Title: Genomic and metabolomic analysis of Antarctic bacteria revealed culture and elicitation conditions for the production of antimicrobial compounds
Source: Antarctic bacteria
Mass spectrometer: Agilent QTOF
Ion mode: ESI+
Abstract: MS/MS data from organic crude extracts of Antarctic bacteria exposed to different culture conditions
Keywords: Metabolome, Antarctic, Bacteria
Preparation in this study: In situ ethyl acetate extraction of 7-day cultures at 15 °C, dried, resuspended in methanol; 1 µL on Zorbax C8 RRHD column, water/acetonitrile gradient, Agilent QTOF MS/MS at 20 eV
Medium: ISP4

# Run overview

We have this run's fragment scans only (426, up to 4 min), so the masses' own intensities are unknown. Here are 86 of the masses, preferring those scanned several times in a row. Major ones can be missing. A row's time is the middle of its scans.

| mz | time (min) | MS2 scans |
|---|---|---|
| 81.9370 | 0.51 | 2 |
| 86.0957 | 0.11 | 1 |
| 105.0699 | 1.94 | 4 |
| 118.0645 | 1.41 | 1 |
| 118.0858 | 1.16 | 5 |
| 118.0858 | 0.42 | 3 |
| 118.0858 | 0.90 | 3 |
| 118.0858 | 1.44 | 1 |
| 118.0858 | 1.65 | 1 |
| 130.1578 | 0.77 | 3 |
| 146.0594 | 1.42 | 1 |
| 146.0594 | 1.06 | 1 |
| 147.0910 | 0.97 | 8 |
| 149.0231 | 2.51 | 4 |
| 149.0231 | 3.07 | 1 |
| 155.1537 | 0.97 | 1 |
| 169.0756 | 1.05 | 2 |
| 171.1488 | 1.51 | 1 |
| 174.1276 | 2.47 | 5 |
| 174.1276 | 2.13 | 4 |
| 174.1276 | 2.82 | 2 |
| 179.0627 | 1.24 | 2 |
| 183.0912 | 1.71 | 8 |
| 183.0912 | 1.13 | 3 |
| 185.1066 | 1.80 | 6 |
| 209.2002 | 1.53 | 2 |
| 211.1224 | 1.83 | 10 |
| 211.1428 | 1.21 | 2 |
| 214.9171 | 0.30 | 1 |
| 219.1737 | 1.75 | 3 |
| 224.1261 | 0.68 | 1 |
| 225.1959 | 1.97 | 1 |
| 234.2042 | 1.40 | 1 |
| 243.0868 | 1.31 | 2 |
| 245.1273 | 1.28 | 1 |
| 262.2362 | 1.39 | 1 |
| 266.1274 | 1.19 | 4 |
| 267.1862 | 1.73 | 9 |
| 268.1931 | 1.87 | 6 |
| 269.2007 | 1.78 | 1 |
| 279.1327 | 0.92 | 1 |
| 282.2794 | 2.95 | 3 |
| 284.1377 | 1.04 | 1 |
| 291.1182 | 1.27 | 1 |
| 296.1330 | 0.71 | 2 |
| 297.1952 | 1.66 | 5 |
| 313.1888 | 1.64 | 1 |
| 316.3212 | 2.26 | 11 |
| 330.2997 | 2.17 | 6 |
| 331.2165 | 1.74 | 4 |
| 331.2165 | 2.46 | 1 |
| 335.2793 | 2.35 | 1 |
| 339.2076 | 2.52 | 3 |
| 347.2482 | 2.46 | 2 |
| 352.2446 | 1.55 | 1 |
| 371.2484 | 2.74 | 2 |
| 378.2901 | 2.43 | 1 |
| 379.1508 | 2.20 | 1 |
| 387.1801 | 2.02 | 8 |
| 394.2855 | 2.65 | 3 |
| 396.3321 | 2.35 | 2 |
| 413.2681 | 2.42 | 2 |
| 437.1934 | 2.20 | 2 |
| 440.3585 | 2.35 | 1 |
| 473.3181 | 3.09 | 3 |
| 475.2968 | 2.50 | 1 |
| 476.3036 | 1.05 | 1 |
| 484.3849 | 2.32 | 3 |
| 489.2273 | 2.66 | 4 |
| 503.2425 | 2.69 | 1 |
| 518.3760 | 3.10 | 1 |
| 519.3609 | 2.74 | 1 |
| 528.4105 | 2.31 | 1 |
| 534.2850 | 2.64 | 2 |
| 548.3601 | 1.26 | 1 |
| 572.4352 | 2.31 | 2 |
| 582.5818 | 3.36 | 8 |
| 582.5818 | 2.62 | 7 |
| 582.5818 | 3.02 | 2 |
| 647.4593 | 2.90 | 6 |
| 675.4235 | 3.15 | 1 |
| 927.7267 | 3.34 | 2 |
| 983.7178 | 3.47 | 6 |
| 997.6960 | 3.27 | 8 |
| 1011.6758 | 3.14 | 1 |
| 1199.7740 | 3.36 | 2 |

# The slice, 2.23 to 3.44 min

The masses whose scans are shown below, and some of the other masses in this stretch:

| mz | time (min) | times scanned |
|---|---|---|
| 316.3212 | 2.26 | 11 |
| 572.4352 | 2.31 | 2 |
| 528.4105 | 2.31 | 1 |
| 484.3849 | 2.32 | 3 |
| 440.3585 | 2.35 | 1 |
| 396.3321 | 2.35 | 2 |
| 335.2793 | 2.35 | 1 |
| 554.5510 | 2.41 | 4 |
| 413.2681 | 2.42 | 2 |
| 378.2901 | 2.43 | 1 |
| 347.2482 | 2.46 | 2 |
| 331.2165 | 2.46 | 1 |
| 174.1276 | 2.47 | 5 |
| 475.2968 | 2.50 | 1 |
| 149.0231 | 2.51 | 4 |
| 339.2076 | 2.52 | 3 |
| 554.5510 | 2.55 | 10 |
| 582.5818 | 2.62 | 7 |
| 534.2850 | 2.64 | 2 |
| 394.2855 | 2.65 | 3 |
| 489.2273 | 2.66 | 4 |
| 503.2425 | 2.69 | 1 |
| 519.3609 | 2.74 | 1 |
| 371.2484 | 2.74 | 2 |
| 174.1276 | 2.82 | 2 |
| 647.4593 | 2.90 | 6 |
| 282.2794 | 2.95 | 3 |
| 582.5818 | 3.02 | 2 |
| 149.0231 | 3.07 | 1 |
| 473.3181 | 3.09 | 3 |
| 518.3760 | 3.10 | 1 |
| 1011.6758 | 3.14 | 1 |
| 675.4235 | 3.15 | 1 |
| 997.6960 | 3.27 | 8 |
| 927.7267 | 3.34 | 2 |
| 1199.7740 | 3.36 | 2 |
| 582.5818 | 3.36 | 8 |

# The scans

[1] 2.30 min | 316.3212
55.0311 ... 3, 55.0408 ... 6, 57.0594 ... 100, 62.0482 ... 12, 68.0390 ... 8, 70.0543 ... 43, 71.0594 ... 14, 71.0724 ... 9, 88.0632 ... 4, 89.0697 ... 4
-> Composition C19H42NO2+; not identified further. A better scan would help confirm this. Some main peaks are unassigned, so the spectrum may be mixed.

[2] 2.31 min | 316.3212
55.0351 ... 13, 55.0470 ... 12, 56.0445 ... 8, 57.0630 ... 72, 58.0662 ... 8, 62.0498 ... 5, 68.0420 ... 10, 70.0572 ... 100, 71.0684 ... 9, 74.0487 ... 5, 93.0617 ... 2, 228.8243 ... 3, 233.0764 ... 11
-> Best ion formula, uncertain: C19H42NO2+. A better scan would help confirm this. Some main peaks are unassigned, so the spectrum may be mixed.

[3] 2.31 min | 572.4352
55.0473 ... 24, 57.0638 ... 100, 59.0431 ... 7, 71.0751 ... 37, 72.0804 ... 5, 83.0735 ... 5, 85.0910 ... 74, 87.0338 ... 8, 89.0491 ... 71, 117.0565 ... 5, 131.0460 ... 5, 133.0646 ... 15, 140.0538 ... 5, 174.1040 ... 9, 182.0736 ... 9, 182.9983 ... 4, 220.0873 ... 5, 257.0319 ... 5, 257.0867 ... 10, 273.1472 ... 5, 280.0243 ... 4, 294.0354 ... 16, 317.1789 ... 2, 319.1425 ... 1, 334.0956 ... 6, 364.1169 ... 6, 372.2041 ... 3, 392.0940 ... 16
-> Composition C28H62NO10+; not identified further. A better scan would help confirm this. Some main peaks are unassigned, so the spectrum may be mixed.

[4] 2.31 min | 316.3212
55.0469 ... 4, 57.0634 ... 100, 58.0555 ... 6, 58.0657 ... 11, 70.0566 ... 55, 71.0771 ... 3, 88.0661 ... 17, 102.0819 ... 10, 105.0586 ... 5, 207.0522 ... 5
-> Best ion formula, uncertain: C19H42NO2+. A better scan would help confirm this. Some main peaks are unassigned, so the spectrum may be mixed.

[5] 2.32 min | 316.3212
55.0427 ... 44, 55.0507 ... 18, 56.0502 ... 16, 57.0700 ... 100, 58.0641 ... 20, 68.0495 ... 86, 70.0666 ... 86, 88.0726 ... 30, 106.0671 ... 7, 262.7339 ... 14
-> [M+H]+ of C19H41NO2; a weak lead is 2-[2-hydroxyethyl(pentadecyl)amino]ethanol, CCCCCCCCCCCCCCCN(CCO)CCO or something close to it. Estimated probability 0.54. Class: Organonitrogen compounds.
Assigned peaks:
m/z 56.0502 C3H6N+
m/z 57.0700 C4H9+
m/z 58.0641 C3H8N+
m/z 68.0495 C4H6N+

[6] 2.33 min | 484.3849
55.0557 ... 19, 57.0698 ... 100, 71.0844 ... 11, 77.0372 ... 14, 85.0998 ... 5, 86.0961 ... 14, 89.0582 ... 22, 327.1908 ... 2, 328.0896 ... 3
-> Ion C24H54NO8+, likely [M+NH4]+ of C24H50O8; structure open. Estimated probability 0.90. Class: Organooxygen compounds.
Chance of each structure for C24H50O8 [M+NH4]+:
50% CCCCCCCCCCOCCOCCOCCOCCOCCOCCOCCO
5% CC(C)CCCCCCCOCCOCCOCCOCCOCCOCCOCCO
4% CCCCCCCCOCCOCCOCCOCCOCCOCCOCCOCC
41% none of these
Assigned peaks:
m/z 55.0557 C4H7+
m/z 57.0698 C4H9+
m/z 71.0844 C5H11+
m/z 77.0372 C6H5+
m/z 85.0998 C6H13+
m/z 89.0582 C4H9O2+

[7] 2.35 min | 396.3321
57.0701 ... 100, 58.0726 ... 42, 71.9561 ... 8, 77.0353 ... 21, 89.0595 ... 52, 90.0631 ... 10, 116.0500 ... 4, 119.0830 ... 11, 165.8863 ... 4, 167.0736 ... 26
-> Ion C20H46NO6+, likely [M+NH4]+ of C20H42O6; structure open. A better scan would help confirm this. Estimated probability 0.71.
Chance of each structure for C20H42O6 [M+NH4]+:
27% 2-[2-[2-[2-(2-decoxyethoxy)ethoxy]ethoxy]ethoxy]ethanol, CCCCCCCCCCOCCOCCOCCOCCOCCO
6% 2-[2-[12-[2-(2-hydroxyethoxy)ethoxy]dodecoxy]ethoxy]ethanol, OCCOCCOCCCCCCCCCCCCOCCOCCO
67% none of these
Assigned peaks:
m/z 57.0701 C4H9+
m/z 89.0595 C4H9O2+

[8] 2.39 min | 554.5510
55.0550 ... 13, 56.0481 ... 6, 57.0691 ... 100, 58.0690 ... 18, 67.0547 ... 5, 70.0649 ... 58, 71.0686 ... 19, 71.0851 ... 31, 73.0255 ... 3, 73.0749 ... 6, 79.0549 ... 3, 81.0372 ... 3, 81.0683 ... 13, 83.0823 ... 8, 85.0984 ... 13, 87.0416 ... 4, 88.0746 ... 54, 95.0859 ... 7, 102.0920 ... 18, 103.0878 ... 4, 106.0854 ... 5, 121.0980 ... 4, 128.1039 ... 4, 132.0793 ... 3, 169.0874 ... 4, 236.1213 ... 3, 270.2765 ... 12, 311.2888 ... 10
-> Best ion formula, uncertain: C35H72NO3+. Estimated probability 0.88.
Assigned peaks:
m/z 55.0550 C4H7+
m/z 57.0691 C4H9+
m/z 67.0547 C5H7+
m/z 71.0851 C5H11+
m/z 81.0683 C6H9+
m/z 95.0859 C7H11+
m/z 270.2765 C17H36NO+

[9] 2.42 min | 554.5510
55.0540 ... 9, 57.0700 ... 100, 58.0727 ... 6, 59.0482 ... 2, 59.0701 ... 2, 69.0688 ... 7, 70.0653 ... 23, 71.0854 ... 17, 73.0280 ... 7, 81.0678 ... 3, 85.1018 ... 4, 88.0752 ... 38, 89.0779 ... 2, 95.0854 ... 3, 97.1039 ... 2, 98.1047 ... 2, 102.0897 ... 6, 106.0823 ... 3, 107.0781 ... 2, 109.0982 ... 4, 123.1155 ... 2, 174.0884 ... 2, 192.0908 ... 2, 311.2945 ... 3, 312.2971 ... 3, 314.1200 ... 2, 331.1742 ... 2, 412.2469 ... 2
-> Best ion formula, uncertain: C35H72NO3+. Estimated probability 0.88.
Assigned peaks:
m/z 55.0540 C4H7+
m/z 57.0700 C4H9+
m/z 69.0688 C5H9+
m/z 71.0854 C5H11+
m/z 73.0280 C3H5O2+
m/z 85.1018 C6H13+

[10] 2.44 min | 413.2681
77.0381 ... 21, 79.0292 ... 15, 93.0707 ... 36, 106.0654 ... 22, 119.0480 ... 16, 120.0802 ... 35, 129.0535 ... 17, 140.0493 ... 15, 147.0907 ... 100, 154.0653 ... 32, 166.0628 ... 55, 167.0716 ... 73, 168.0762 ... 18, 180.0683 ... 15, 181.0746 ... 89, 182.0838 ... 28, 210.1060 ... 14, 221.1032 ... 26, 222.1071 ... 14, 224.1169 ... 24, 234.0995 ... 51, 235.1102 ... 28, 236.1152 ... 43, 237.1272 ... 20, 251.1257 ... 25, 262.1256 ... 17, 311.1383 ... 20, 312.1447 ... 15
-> Low-mass fragments fit 106.0654 C7H8N+, 93.0707 C7H9+. No formula scored well. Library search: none.

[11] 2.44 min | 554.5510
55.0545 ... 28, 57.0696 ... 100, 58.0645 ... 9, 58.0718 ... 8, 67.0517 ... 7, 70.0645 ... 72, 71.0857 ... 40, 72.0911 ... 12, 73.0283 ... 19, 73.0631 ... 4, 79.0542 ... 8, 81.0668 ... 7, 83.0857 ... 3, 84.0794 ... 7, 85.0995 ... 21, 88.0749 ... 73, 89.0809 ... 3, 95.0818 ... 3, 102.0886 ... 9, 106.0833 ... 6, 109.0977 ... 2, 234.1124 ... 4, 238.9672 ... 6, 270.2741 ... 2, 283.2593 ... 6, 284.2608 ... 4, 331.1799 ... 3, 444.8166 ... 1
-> Best ion formula, uncertain: C35H72NO3+. Estimated probability 0.88.
Assigned peaks:
m/z 55.0545 C4H7+
m/z 57.0696 C4H9+
m/z 71.0857 C5H11+
m/z 73.0283 C3H5O2+
m/z 79.0542 C6H7+
m/z 85.0995 C6H13+
m/z 283.2593 C18H35O2+

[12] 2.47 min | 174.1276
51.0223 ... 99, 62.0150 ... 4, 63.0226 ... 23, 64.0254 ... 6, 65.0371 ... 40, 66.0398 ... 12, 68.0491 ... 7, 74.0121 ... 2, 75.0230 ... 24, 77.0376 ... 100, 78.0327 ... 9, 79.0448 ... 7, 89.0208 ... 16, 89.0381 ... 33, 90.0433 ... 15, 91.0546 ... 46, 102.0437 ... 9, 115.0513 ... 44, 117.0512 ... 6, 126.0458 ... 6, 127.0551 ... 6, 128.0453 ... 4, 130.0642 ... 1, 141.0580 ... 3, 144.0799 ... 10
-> [M+H]+ of C12H15N; best candidate, uncertain: 2,2,4-Trimethyl-1,2-dihydroquinoline, CC1=CC(C)(C)Nc2ccccc21. Estimated probability 0.55.
Chance of each structure for C12H15N [M+H]+:
55% 2,2,4-Trimethyl-1,2-dihydroquinoline, CC1=CC(C)(C)Nc2ccccc21
45% none of these
Assigned peaks:
m/z 51.0223 C4H3+ (C8H13N lost)
m/z 63.0226 C5H3+ (C7H13N lost)
m/z 65.0371 C5H5+ (C7H11N lost)
m/z 68.0491 C4H6N+ (C8H10 lost)
m/z 77.0376 C6H5+ (C6H11N lost)
m/z 78.0327 C5H4N+ (C7H12 lost)
m/z 89.0381 C7H5+ (C5H11N lost)
m/z 91.0546 C7H7+ (C5H9N lost)
m/z 144.0799 C10H10N+ (C2H6 lost)

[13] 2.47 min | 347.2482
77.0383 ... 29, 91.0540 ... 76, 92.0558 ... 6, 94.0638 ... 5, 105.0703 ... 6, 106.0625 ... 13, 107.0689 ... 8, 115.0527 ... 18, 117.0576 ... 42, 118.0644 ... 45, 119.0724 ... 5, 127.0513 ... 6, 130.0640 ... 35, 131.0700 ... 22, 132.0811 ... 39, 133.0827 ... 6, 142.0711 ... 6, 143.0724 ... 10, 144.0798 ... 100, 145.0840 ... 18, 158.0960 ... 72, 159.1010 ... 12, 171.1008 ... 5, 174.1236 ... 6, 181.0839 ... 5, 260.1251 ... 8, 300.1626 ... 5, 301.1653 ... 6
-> Appears at about the same time as scan 12, and together they fit one molecule, C12H15N, as [M+H]+ there and [2M+H]+ here. The ion is then C24H31N2+.
Chance of each structure for C24H30N2 [M+H]+:
16% CC1=CC(C)(C)Nc2ccc(C3(C)CC(C)(C)Nc4ccccc43)cc21
84% none of these
Assigned peaks:
m/z 77.0383 C6H5+
m/z 91.0540 C7H7+
m/z 94.0638 C6H8N+
m/z 105.0703 C8H9+
m/z 115.0527 C9H7+
m/z 118.0644 C8H8N+
m/z 130.0640 C9H8N+
m/z 132.0811 C9H10N+
m/z 144.0798 C10H10N+
m/z 158.0960 C11H12N+ (C13H19N lost)

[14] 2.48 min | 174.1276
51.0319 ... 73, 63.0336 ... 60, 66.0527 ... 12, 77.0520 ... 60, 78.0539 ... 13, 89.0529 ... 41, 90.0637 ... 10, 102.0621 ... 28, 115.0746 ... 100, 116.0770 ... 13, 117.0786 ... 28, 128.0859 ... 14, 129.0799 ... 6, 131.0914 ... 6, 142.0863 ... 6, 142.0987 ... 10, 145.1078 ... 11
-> Composition C12H16N+; not identified further. A better scan would help confirm this. Some main peaks are unassigned, so the spectrum may be mixed.

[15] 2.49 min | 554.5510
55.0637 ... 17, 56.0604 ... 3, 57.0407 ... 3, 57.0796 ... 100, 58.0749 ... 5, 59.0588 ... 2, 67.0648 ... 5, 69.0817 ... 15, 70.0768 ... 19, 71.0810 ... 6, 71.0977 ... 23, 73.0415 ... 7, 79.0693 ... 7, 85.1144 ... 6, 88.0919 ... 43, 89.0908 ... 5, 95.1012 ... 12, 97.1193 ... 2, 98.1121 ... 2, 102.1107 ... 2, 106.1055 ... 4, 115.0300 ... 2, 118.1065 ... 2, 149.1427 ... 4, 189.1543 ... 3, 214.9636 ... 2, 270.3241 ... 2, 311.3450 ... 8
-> Best ion formula, uncertain: C35H72NO3+. A better scan would help confirm this. Some main peaks are unassigned, so the spectrum may be mixed.

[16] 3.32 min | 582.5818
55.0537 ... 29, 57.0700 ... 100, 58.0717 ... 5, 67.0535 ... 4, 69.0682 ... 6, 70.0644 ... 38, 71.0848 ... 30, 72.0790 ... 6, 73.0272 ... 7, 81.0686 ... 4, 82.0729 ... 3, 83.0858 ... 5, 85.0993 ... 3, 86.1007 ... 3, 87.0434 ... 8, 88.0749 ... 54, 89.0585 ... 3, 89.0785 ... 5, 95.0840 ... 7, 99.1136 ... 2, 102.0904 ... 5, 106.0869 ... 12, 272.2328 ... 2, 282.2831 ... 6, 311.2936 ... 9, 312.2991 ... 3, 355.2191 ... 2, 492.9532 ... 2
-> Tentative formulas, best first: C37H76NO3+, score 0.69. If right, neutral C37H75NO3, [M+H]+. If C37H76NO3+: peaks explained: 311.2936 C20H39O2+, 106.0869 C4H12NO2+, 102.0904 C5H12NO+, 95.0840 C7H11+, 88.0749 C4H10NO+, 87.0434 C4H7O2+, 83.0858 C6H11+, 73.0272 C3H5O2+, 72.0790 C4H10N+, 71.0848 C5H11+, 70.0644 C4H8N+, 69.0682 C5H9+, 57.0700 C4H9+, 55.0537 C4H7+. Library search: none.

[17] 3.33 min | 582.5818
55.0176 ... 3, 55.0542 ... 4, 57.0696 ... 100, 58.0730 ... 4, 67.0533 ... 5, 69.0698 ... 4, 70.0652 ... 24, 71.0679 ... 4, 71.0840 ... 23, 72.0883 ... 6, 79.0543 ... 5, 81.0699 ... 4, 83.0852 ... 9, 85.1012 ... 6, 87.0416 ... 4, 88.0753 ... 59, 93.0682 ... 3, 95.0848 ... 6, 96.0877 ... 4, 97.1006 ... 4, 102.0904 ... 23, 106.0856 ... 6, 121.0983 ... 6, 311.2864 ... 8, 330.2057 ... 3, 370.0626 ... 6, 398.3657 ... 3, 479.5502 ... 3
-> Tentative formulas, best first: C37H76NO3+, score 0.52. If right, neutral C37H75NO3, [M+H]+. If C37H76NO3+: fragments: 106.0856 C4H12NO2+, 102.0904 C5H12NO+, 97.1006 C7H13+, 95.0848 C7H11+, 88.0753 C4H10NO+, 85.1012 C6H13+, 83.0852 C6H11+, 79.0543 C6H7+, 71.0840 C5H11+, 70.0652 C4H8N+, 69.0698 C5H9+, 67.0533 C5H7+, 57.0696 C4H9+. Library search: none.

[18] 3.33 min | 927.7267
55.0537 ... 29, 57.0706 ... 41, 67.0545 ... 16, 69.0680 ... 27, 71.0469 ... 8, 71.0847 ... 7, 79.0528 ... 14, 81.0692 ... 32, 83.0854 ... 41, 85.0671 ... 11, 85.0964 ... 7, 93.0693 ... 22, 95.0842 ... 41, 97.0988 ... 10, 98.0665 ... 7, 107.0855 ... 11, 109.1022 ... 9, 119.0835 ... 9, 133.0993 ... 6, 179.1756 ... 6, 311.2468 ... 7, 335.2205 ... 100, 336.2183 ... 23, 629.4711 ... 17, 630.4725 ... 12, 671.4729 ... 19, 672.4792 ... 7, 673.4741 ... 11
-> Best ion formula, uncertain: C55H100NaO9+.
Assigned peaks:
m/z 55.0537 C4H7+
m/z 57.0706 C4H9+
m/z 67.0545 C5H7+
m/z 69.0680 C5H9+
m/z 71.0847 C5H11+
m/z 81.0692 C6H9+
m/z 83.0854 C6H11+
m/z 93.0693 C7H9+
m/z 107.0855 C8H11+
m/z 109.1022 C8H13+

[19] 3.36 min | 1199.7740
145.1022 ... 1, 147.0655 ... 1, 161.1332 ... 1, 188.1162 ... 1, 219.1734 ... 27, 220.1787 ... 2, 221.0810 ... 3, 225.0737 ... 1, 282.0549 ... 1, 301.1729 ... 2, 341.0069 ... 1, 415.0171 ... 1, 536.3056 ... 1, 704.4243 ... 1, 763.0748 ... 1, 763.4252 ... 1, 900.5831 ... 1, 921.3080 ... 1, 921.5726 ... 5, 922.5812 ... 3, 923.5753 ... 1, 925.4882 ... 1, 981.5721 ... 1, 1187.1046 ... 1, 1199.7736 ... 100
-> Likely Antioxidant 1010, CC(C)(C)c1cc(CCC(=O)OCC(COC(=O)CCc2cc(C(C)(C)C)c(O)c(C(C)(C)C)c2)(COC(=O)CCc2cc(C(C)(C)C)c(O)c(C(C)(C)C)c2)COC(=O)CCc2cc(C(C)(C)C)c(O)c(C(C)(C)C)c2)cc(C(C)(C)C)c1O (C73H108O12, [M+Na]+). Estimated probability 0.88. Class: Carboxylic acids and derivatives.
Chance of each structure for C73H108O12 [M+Na]+:
88% Antioxidant 1010, CC(C)(C)c1cc(CCC(=O)OCC(COC(=O)CCc2cc(C(C)(C)C)c(O)c(C(C)(C)C)c2)(COC(=O)CCc2cc(C(C)(C)C)c(O)c(C(C)(C)C)c2)COC(=O)CCc2cc(C(C)(C)C)c(O)c(C(C)(C)C)c2)cc(C(C)(C)C)c1O
12% none of these
Assigned peaks:
m/z 145.1022 C11H13+
m/z 221.0810 C12H13O4+
m/z 1199.7736 C73H108NaO12+ precursor

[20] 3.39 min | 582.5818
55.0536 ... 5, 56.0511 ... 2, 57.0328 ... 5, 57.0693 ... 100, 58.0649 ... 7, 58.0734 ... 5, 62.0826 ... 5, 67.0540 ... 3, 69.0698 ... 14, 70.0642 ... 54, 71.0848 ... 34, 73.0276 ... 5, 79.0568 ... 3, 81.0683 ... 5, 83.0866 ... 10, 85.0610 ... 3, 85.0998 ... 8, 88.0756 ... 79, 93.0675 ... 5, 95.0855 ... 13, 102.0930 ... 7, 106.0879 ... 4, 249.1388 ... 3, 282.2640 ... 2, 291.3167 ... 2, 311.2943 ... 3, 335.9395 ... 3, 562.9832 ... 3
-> Tentative formulas, best first: C37H76NO3+, score 0.74. If right, neutral C37H75NO3, [M+H]+. If C37H76NO3+: fragment formulas: 95.0855 C7H11+, 88.0756 C4H10NO+, 85.0998 C6H13+, 83.0866 C6H11+, 81.0683 C6H9+, 73.0276 C3H5O2+, 71.0848 C5H11+, 70.0642 C4H8N+, 69.0698 C5H9+, 58.0649 C3H8N+, 57.0693 C4H9+, 57.0328 C3H5O+, 55.0536 C4H7+. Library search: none.

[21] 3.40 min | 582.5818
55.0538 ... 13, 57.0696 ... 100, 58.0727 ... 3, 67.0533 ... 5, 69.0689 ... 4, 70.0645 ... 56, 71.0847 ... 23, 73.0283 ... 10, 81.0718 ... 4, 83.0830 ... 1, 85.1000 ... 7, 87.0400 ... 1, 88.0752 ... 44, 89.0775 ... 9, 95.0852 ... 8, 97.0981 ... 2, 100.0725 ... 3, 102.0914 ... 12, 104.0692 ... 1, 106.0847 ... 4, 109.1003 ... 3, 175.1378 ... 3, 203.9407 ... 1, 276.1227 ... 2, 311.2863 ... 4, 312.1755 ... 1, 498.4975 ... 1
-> Tentative formulas, best first: C37H76NO3+, score 0.67. If right, neutral C37H75NO3, [M+H]+. If C37H76NO3+: assigned ions: 106.0847 C4H12NO2+, 102.0914 C5H12NO+, 95.0852 C7H11+, 88.0752 C4H10NO+, 85.1000 C6H13+, 73.0283 C3H5O2+, 71.0847 C5H11+, 70.0645 C4H8N+, 69.0689 C5H9+, 67.0533 C5H7+, 57.0696 C4H9+, 55.0538 C4H7+. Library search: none.

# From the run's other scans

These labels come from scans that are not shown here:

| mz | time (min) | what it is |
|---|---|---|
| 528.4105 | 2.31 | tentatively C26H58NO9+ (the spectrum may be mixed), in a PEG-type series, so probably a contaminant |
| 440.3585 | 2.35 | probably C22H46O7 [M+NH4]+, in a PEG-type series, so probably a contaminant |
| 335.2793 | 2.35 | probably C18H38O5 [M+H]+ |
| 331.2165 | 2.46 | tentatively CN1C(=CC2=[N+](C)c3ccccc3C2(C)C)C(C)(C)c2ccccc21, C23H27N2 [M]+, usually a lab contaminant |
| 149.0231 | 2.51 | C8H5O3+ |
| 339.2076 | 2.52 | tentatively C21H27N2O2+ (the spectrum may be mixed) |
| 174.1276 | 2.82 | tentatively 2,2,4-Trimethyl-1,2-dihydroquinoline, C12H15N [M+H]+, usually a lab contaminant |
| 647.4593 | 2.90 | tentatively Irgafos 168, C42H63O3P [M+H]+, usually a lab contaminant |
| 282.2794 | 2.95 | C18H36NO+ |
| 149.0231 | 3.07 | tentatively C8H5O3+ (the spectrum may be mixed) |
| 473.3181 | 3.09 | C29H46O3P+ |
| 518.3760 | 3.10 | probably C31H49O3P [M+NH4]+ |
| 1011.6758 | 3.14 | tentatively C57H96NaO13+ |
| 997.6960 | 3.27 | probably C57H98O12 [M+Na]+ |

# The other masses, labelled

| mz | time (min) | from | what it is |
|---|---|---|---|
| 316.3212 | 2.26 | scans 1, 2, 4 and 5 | tentatively 2-[2-hydroxyethyl(pentadecyl)amino]ethanol or an isomer, C19H41NO2 [M+H]+, usually a lab contaminant |
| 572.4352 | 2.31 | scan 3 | probably C28H62NO10+ (the spectrum may be mixed), in a PEG-type series, so probably a contaminant |
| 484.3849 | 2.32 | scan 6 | probably C24H50O8 [M+NH4]+, in a PEG-type series, so probably a contaminant |
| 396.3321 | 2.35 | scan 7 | probably C20H42O6 [M+NH4]+, in a PEG-type series, so probably a contaminant |
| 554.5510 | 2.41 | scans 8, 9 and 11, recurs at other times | tentatively C35H72NO3+ (perhaps background, or a peak's tail) |
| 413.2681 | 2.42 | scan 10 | unknown |
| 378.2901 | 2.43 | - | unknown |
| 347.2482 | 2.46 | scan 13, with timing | probably [2M+H]+ of the molecule that gives 174.1276 (tentatively 2,2,4-Trimethyl-1,2-dihydroquinoline), usually a lab contaminant |
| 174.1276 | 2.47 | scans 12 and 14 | tentatively 2,2,4-Trimethyl-1,2-dihydroquinoline, C12H15N [M+H]+, usually a lab contaminant |
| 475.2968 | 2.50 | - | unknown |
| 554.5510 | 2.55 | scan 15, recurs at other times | tentatively C35H72NO3+ (the spectrum may be mixed) (perhaps background, or a peak's tail) |
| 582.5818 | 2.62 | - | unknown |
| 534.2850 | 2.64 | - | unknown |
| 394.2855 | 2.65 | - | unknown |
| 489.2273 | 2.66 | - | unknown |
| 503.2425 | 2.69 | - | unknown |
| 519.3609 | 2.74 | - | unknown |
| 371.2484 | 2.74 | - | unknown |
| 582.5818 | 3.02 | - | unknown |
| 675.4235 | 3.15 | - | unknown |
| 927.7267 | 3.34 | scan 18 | tentatively C55H100NaO9+ |
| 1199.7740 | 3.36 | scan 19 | likely Antioxidant 1010, C73H108O12 [M+Na]+, usually a lab contaminant |
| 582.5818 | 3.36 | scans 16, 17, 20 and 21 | unknown |

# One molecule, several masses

- At 2.47 min, 2 masses probably come from one molecule, tentatively 2,2,4-Trimethyl-1,2-dihydroquinoline (C12H15N), usually a lab contaminant: 174.1276 [M+H]+ and 347.2482 [2M+H]+.